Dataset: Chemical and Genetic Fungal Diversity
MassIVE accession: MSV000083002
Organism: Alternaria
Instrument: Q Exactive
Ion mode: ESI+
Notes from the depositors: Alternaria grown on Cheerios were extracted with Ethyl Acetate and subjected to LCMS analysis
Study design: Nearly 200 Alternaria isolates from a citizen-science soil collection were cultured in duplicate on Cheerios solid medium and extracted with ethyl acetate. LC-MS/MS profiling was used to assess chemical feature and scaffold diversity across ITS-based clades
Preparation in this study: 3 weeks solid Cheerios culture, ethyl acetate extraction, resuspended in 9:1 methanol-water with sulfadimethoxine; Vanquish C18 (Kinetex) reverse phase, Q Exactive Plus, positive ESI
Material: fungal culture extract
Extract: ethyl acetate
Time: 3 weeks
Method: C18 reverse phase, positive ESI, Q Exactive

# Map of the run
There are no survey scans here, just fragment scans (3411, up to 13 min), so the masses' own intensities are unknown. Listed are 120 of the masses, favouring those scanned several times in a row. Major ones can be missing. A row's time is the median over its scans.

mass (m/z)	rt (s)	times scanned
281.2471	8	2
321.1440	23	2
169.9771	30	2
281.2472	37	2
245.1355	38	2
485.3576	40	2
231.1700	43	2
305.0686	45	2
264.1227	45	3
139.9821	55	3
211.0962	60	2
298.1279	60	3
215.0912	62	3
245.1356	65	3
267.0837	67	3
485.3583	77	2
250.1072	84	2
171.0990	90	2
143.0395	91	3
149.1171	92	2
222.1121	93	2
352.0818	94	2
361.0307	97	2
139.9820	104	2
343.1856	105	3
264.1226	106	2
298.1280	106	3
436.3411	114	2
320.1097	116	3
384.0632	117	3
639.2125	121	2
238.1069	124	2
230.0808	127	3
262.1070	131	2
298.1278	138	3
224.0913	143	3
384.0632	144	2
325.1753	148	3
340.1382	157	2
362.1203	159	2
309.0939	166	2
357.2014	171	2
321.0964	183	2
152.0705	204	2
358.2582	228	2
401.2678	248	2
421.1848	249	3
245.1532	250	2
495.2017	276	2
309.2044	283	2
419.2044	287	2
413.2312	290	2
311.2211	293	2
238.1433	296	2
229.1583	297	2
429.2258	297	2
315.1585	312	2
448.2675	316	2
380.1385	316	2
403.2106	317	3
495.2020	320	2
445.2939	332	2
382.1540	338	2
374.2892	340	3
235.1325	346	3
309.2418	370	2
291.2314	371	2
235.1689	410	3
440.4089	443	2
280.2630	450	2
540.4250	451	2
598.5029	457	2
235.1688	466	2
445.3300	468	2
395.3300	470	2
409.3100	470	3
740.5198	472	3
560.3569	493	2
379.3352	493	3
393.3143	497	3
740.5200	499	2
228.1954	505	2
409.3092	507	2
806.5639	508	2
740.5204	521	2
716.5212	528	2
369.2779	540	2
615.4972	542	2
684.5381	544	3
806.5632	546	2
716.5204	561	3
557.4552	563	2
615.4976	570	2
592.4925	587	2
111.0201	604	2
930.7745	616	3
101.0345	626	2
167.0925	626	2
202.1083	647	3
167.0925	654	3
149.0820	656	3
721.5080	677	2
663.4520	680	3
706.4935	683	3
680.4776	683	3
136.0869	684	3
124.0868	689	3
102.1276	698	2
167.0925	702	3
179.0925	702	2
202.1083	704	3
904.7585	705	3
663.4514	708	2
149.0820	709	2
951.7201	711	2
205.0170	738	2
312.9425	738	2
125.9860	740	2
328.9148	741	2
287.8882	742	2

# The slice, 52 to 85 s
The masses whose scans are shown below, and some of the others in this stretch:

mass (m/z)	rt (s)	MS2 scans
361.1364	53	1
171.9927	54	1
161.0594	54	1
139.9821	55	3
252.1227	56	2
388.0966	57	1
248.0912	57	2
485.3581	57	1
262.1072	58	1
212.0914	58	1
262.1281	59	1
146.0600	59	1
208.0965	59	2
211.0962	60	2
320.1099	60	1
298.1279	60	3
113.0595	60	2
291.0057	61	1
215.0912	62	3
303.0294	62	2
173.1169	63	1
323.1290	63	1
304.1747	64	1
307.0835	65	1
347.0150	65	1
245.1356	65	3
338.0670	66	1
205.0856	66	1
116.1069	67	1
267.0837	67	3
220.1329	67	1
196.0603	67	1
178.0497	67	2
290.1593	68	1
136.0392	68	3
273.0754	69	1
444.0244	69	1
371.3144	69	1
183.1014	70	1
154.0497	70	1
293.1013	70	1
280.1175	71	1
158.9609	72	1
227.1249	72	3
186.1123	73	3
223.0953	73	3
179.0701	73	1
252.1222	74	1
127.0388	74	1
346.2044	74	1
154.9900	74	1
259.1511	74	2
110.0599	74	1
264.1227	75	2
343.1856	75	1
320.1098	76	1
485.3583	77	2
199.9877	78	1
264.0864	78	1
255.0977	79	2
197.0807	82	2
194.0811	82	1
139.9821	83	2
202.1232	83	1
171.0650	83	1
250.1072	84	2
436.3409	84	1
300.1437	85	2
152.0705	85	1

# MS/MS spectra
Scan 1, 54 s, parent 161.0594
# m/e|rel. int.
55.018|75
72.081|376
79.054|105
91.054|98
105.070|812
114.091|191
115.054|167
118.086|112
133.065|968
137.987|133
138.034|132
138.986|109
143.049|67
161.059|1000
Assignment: Peaks explained: 133.065 C9H9O+, 115.054 C9H7+, 105.070 C8H9+, 79.054 C6H7+. The ion is C10H9O2+. (p = 1.00)

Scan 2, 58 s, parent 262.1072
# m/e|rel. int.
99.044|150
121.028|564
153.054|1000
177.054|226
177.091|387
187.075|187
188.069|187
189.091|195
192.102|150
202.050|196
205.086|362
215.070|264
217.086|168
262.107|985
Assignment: Precursor loses CH3NO to 217.086, C2H5NO2 to 187.075. Peaks explained: 215.070 C13H11O3+, 205.086 C12H13O3+, 177.091 C11H13O2+, 177.054 C10H9O3+, 153.054 C8H9O3+, 121.028 C7H5O2+. Likely formula C14H15NO4 ([M+H]+, ion C14H16NO4+). (p = 0.81)

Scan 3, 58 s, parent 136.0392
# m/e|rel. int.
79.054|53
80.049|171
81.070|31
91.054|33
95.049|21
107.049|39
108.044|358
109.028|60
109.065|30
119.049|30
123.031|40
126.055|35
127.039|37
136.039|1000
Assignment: Fragment formulas: 109.028 C6H5O2+, 108.044 C6H6NO+, 80.049 C5H6N+. The ion is C7H6NO2+. (p = 0.98)

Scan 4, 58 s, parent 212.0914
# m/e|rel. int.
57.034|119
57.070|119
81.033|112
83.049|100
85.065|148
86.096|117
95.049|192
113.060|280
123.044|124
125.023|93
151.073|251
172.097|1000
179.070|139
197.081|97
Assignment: Fragment formulas: 113.060 C6H9O2+, 95.049 C6H7O+, 85.065 C5H9O+. The ion is C10H14NO4+. (p = 0.93)

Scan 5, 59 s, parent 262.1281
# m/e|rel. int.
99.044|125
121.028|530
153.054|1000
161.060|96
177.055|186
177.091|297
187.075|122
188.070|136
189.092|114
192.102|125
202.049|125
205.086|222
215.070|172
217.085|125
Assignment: Likely formula C11H16O6 ([M+NH4]+, ion C11H20NO6+). (p = 0.92)

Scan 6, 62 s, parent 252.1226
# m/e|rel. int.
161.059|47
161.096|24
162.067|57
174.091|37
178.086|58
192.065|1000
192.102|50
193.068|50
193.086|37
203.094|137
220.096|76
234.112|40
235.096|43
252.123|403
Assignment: Assigned ions: 220.096 C12H14NO3+, 192.065 C10H10NO3+. The ion is C13H18NO4+. (p = 0.99)

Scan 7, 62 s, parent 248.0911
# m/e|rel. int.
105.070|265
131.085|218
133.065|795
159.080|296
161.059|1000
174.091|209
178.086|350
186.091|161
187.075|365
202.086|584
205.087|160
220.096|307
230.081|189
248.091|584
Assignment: Assigned product ions: 202.086 C12H12NO2+, 187.075 C12H11O2+, 161.059 C10H9O2+, 133.065 C9H9O+. The ion is C13H14NO4+. (p = 0.98)

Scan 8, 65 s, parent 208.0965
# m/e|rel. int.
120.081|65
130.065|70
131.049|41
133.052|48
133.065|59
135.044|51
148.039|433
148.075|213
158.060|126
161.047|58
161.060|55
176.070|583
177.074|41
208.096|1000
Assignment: Peaks explained: 176.070 C10H10NO2+, 158.060 C10H8NO+, 148.075 C9H10NO+, 148.039 C8H6NO2+. The ion is C11H14NO3+. (p = 1.00)

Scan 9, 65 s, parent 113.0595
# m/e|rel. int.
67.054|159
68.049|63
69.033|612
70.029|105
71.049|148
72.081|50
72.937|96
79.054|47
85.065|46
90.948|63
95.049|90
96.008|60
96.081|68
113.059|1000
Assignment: Assigned ions: 95.049 C6H7O+, 85.065 C5H9O+, 71.049 C4H7O+, 69.033 C4H5O+, 67.054 C5H7+. The ion is C6H9O2+. (p = 1.00).
Chance of each structure for C6H10O3 [M+H-H2O]+: 0.14 (Hydroxyethyl)methacrylate, C=C(C)C(=O)OCCO; 0.86 something else

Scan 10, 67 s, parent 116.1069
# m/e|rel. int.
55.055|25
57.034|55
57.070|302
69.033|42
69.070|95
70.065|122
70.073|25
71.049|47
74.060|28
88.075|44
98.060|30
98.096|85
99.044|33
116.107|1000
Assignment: Fragment formulas: 98.096 C6H12N+, 71.049 C4H7O+, 70.065 C4H8N+, 69.070 C5H9+, 57.070 C4H9+, 57.034 C3H5O+. The ion is C6H14NO+. (p = 1.00)

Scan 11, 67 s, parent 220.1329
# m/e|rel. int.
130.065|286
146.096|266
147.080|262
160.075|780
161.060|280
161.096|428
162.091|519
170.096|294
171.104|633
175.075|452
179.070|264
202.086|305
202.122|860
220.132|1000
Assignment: Assigned ions: 202.122 C13H16NO+, 175.075 C11H11O2+, 170.096 C12H12N+, 162.091 C10H12NO+, 161.096 C11H13O+, 160.075 C10H10NO+. The ion is C13H18NO2+. (p = 0.99)

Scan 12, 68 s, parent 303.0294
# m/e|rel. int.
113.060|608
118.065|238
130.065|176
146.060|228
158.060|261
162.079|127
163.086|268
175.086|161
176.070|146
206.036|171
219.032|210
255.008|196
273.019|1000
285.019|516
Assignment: Peaks explained: 285.019 C12H11Cl2N2O2+, 273.019 C11H11Cl2N2O2+, 163.086 C9H11N2O+, 158.060 C10H8NO+, 118.065 C8H8N+, 113.060 C6H9O2+. Likely formula C12H12Cl2N2O3 ([M+H]+, ion C12H13Cl2N2O3+). (p = 0.92)

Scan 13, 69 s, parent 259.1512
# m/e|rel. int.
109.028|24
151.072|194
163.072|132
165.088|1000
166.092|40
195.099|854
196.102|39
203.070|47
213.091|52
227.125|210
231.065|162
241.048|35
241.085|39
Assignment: Peaks explained: 227.125 C8H15N6O2+, 195.099 C7H11N6O+, 165.088 C6H9N6+. Likely formula C9H18N6O3 ([M+H]+, ion C9H19N6O3+). (p = 0.96).
Chance of each structure for C9H18N6O3 [M+H]+: 0.45 COCNc1nc(NCOC)nc(NCOC)n1; 0.24 COCNc1nc(N)nc(N(COC)COC)n1; 0.31 something else

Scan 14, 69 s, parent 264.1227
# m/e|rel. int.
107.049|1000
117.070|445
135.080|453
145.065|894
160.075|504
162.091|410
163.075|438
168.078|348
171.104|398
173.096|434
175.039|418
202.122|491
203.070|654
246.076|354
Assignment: Fragment formulas: 203.070 C12H11O3+, 145.065 C10H9O+, 107.049 C7H7O+. Ion formula probably C14H18NO4+. (p = 0.78)

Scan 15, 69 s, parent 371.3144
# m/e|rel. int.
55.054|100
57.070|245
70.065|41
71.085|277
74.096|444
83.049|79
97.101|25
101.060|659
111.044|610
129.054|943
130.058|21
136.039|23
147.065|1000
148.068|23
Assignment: Fragment formulas: 147.065 C6H11O4+, 129.054 C6H9O3+, 101.060 C5H9O2+. Likely Di(2-ethylhexyl) adipate, CCCCC(CC)COC(=O)CCCCC(=O)OCC(CC)CCCC (C22H42O4, [M+H]+). (p = 0.88). Class: Fatty Acyls.
Chance of each structure for C22H42O4 [M+H]+: 0.88 Di(2-ethylhexyl) adipate, CCCCC(CC)COC(=O)CCCCC(=O)OCC(CC)CCCC; 0.12 something else

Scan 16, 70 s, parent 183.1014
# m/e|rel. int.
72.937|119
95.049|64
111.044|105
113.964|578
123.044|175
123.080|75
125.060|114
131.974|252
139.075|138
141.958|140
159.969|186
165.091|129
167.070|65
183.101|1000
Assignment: Precursor loses H2O to 165.091, C2H4O2 to 123.080. Likely formula C10H14O3 ([M+H]+, ion C10H15O3+).

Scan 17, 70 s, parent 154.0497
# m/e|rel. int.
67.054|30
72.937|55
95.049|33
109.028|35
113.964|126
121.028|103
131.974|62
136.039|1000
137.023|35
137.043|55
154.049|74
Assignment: Assigned ions: 137.023 C7H5O3+, 136.039 C7H6NO2+, 109.028 C6H5O2+. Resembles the [M+H]+ spectrum of 2,5-dihydroxybenzoic acid (O=C(O)c1cc(O)ccc1O, m/z 155.0339); the precursor differs by +HN -O. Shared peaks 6, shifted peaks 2. Formula C7H7NO3, [M+H]+. Suggests O replaced by NH (such as acid to amide). The formula is firmer than the structure.

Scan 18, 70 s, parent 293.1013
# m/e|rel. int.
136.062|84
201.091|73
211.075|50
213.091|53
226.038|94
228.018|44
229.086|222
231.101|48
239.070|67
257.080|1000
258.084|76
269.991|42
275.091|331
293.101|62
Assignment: The precursor loses H2O (water) to 275.091, H4O2 (two waters) to 257.080. C15H16O6, [M+H]+: Altenuene or an isomer (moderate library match). COc1cc(O)c2c(c1)C1=CC(O)C(O)CC1(C)OC2=O

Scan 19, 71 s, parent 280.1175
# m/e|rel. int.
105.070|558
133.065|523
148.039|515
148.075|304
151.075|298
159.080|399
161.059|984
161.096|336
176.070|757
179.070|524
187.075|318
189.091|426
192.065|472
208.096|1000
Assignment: The ion is C14H18NO5+. (p = 0.99).
Chance of each structure: 0.32 C=C1C(O)C2(C(=O)N1OC)C(=CCC)C=CC(=O)C2O as [M+H]+; 0.08 CCC=C1C=CC(=O)C(O)C12C(=O)N(OC)C1(C)OC21 as [M+H]+; 0.04 CC=CC1C=CC(=O)C(O)C12C(=O)N(OC)C(C)(O)C2O as [M+H-H2O]+; 0.56 something else

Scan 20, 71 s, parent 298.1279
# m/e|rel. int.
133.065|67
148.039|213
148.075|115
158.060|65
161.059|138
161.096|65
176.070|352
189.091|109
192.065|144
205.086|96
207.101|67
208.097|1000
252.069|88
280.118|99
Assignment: Fragments: 208.097 C11H14NO3+, 176.070 C10H10NO2+. Tentatively Triticone E, CCC=C1C=CC(=O)C(O)C12C(=O)N(OC)C(C)(O)C2O (C14H19NO6, [M+H]+). (p = 0.52).
Chance of each structure for C14H19NO6 [M+H]+: 0.52 Triticone E, CCC=C1C=CC(=O)C(O)C12C(=O)N(OC)C(C)(O)C2O; 0.48 something else

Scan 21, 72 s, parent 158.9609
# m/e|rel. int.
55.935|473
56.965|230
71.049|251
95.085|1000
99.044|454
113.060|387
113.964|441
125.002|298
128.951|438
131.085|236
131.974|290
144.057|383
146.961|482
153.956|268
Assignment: Reads as iron adduct ion (FeC3H5NO3+). (p = 0.97)

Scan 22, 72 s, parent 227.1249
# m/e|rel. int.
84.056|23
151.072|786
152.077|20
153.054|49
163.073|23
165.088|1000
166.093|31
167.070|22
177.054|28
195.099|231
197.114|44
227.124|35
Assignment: Precursor loses CH4O to 195.099.

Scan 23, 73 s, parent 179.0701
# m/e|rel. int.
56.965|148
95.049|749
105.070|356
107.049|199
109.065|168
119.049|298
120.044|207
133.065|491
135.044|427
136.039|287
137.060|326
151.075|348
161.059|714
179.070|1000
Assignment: Assigned product ions: 161.059 C10H9O2+, 151.075 C9H11O2+, 135.044 C8H7O2+, 133.065 C9H9O+, 105.070 C8H9+, 95.049 C6H7O+. The ion is C10H11O3+. (p = 1.00)

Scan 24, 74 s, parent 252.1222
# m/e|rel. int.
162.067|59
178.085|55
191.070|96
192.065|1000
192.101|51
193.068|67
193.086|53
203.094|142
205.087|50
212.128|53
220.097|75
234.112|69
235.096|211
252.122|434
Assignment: Fragment formulas: 235.096 C13H15O4+, 234.112 C13H16NO3+, 220.097 C12H14NO3+, 192.065 C10H10NO3+, 191.070 C11H11O3+, 178.085 C10H12NO2+. The ion is C13H18NO4+. (p = 0.99)

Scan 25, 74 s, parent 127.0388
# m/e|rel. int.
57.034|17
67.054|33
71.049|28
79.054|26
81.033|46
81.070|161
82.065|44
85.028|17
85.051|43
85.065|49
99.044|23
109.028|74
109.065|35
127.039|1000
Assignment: Precursor loses H2O to 109.028, CO to 99.044, C2H2O to 85.028, CH2O2 to 81.033. Fragments: 109.028 C6H5O2+, 81.033 C5H5O+. The ion is C6H7O3+.

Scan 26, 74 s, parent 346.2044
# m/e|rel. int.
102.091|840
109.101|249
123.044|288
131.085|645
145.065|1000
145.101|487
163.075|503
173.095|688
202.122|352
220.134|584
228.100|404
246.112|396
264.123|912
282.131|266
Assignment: Small ions: 145.101 C11H13+, 131.085 C10H11+, 123.044 C7H7O2+, 109.101 C8H13+, 102.091 C5H12NO+.

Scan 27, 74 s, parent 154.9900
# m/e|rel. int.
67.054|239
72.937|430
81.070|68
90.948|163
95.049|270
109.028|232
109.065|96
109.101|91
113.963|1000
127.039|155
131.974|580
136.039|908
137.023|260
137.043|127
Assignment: Reads as iron adduct ion (FeC4H7N2O+). (p = 0.94)

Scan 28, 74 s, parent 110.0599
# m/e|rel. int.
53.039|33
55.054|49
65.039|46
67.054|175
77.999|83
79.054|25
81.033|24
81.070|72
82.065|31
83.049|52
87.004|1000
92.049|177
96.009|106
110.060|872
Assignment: Precursor loses H2O to 92.049, HNCO to 67.054. Fragments: 92.049 C6H6N+, 67.054 C5H7+. Likely formula C6H7NO ([M+H]+, ion C6H8NO+).

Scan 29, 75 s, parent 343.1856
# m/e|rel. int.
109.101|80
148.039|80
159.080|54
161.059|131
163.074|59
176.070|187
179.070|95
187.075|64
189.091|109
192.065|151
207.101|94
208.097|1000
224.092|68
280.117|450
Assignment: Assigned product ions: 280.117 C14H18NO5+, 208.097 C11H14NO3+, 176.070 C10H10NO2+. Likely formula C16H23NO6 ([M+NH4]+, ion C16H27N2O6+). (p = 0.93)

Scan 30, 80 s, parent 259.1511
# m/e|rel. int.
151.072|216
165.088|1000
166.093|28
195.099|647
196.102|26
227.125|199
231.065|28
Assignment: Fragment formulas: 227.125 C8H15N6O2+, 195.099 C7H11N6O+, 165.088 C6H9N6+. Likely formula C9H18N6O3 ([M+H]+, ion C9H19N6O3+). (p = 0.97).
Chance of each structure for C9H18N6O3 [M+H]+: 0.45 COCNc1nc(NCOC)nc(NCOC)n1; 0.24 COCNc1nc(N)nc(N(COC)COC)n1; 0.31 something else

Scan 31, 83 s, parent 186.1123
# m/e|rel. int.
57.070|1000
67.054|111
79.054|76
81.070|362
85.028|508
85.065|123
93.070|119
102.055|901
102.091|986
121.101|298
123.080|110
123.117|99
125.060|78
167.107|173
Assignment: Precursor loses C5H7NO3 to 57.070. Assigned ions: 102.091 C5H12NO+, 102.055 C4H8NO2+, 85.028 C4H5O2+, 57.070 C4H9+. Likely formula C9H15NO3 ([M+H]+, ion C9H16NO3+). (p = 0.83).
Chance of each structure for C9H15NO3 [M+H]+: 0.07 CC(=O)CC(=O)NC(=O)CC(C)C (in silico); 0.06 2-methyl-N-(3-oxobutanoyl)butanamide, CCC(C)C(=O)NC(=O)CC(C)=O; 0.04 N-(3-oxobutanoyl)pentanamide, CCCCC(=O)NC(=O)CC(C)=O; 0.83 something else

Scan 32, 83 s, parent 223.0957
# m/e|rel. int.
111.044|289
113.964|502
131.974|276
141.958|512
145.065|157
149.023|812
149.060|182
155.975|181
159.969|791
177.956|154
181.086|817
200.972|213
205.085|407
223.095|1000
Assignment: Fragment formulas: 181.086 C10H13O3+, 149.023 C8H5O3+. Likely formula C12H14O4 ([M+H]+, ion C12H15O4+). (p = 0.98)

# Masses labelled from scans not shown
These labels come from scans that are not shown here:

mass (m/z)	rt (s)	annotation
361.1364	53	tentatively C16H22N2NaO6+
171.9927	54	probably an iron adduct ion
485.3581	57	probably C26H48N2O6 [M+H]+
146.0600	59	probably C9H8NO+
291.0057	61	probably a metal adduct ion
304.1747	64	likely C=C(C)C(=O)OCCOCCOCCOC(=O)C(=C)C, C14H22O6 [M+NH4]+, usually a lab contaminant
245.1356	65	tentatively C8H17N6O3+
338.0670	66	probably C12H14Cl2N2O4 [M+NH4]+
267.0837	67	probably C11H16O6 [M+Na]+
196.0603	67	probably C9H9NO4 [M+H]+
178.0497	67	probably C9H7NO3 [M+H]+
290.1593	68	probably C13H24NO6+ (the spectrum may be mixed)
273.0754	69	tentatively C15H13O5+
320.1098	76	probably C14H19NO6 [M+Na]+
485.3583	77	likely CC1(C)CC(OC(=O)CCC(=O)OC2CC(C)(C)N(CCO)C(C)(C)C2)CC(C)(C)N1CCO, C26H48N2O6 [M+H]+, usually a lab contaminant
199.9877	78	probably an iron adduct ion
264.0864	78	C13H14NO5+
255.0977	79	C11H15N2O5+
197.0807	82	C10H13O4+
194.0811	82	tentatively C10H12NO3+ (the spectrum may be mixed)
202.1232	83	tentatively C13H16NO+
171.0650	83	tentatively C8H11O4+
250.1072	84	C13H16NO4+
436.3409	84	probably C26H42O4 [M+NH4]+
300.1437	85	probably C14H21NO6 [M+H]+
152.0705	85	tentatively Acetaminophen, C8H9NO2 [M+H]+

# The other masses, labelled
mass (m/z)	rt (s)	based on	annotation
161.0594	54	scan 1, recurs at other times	C10H9O2+ (perhaps background, or a peak's tail)
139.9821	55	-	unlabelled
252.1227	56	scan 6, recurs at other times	C13H18NO4+ (perhaps background, or a peak's tail)
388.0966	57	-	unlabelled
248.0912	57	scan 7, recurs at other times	C13H14NO4+ (perhaps background, or a peak's tail)
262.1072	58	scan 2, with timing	probably [M+H-2H2O]+ of the molecule that gives 298.1279 (tentatively Triticone E)
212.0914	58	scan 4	C10H14NO4+
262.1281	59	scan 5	probably C11H16O6 [M+NH4]+
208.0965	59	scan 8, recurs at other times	C11H14NO3+ (perhaps background, or a peak's tail)
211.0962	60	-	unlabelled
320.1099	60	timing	probably [M+Na]+ of the molecule that gives 298.1279 (tentatively Triticone E)
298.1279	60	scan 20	tentatively Triticone E, C14H19NO6 [M+H]+
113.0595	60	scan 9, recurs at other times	C6H9O2+ (perhaps background, or a peak's tail)
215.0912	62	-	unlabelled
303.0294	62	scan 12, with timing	probably [M+H-H2O]+ of the molecule that gives 338.0670 (C12H14Cl2N2O4)
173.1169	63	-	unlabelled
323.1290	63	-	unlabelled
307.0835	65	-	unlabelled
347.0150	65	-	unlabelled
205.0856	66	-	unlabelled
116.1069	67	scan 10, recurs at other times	C6H14NO+ (perhaps background, or a peak's tail)
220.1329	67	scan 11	C13H18NO2+
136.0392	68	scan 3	C7H6NO2+
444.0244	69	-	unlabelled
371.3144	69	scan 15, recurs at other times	likely Di(2-ethylhexyl) adipate, C22H42O4 [M+H]+, usually a lab contaminant (perhaps background, or a peak's tail)
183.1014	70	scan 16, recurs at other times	probably C10H14O3 [M+H]+ (perhaps background, or a peak's tail)
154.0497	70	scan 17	probably C7H7NO3 [M+H]+
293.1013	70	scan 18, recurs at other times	tentatively Altenuene or an isomer, C15H16O6 [M+H]+ (perhaps background, or a peak's tail)
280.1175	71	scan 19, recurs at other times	C14H18NO5+ (perhaps background, or a peak's tail)
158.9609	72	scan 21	probably an iron adduct ion
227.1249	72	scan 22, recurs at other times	unlabelled (perhaps background, or a peak's tail)
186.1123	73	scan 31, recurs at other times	probably C9H15NO3 [M+H]+ (perhaps background, or a peak's tail)
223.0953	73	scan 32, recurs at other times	probably C12H14O4 [M+H]+ (perhaps background, or a peak's tail)
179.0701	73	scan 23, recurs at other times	C10H11O3+ (perhaps background, or a peak's tail)
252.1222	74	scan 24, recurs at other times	C13H18NO4+ (perhaps background, or a peak's tail)
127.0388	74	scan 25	probably C6H7O3+
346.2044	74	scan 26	unlabelled
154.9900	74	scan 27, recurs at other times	probably an iron adduct ion (perhaps background, or a peak's tail)
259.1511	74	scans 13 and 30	probably C9H18N6O3 [M+H]+
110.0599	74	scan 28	probably C6H7NO [M+H]+
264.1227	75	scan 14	tentatively C14H18NO4+
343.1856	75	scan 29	probably C16H23NO6 [M+NH4]+
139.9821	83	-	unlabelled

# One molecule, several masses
- At 60 s, 3 masses probably come from one molecule, tentatively Triticone E (C14H19NO6): 298.1279 [M+H]+, 320.1099 [M+Na]+ and 262.1072 [M+H-2H2O]+.
- At 66 s, 2 masses probably come from one molecule, C12H14Cl2N2O4: 338.0670 [M+NH4]+ and 303.0294 [M+H-H2O]+.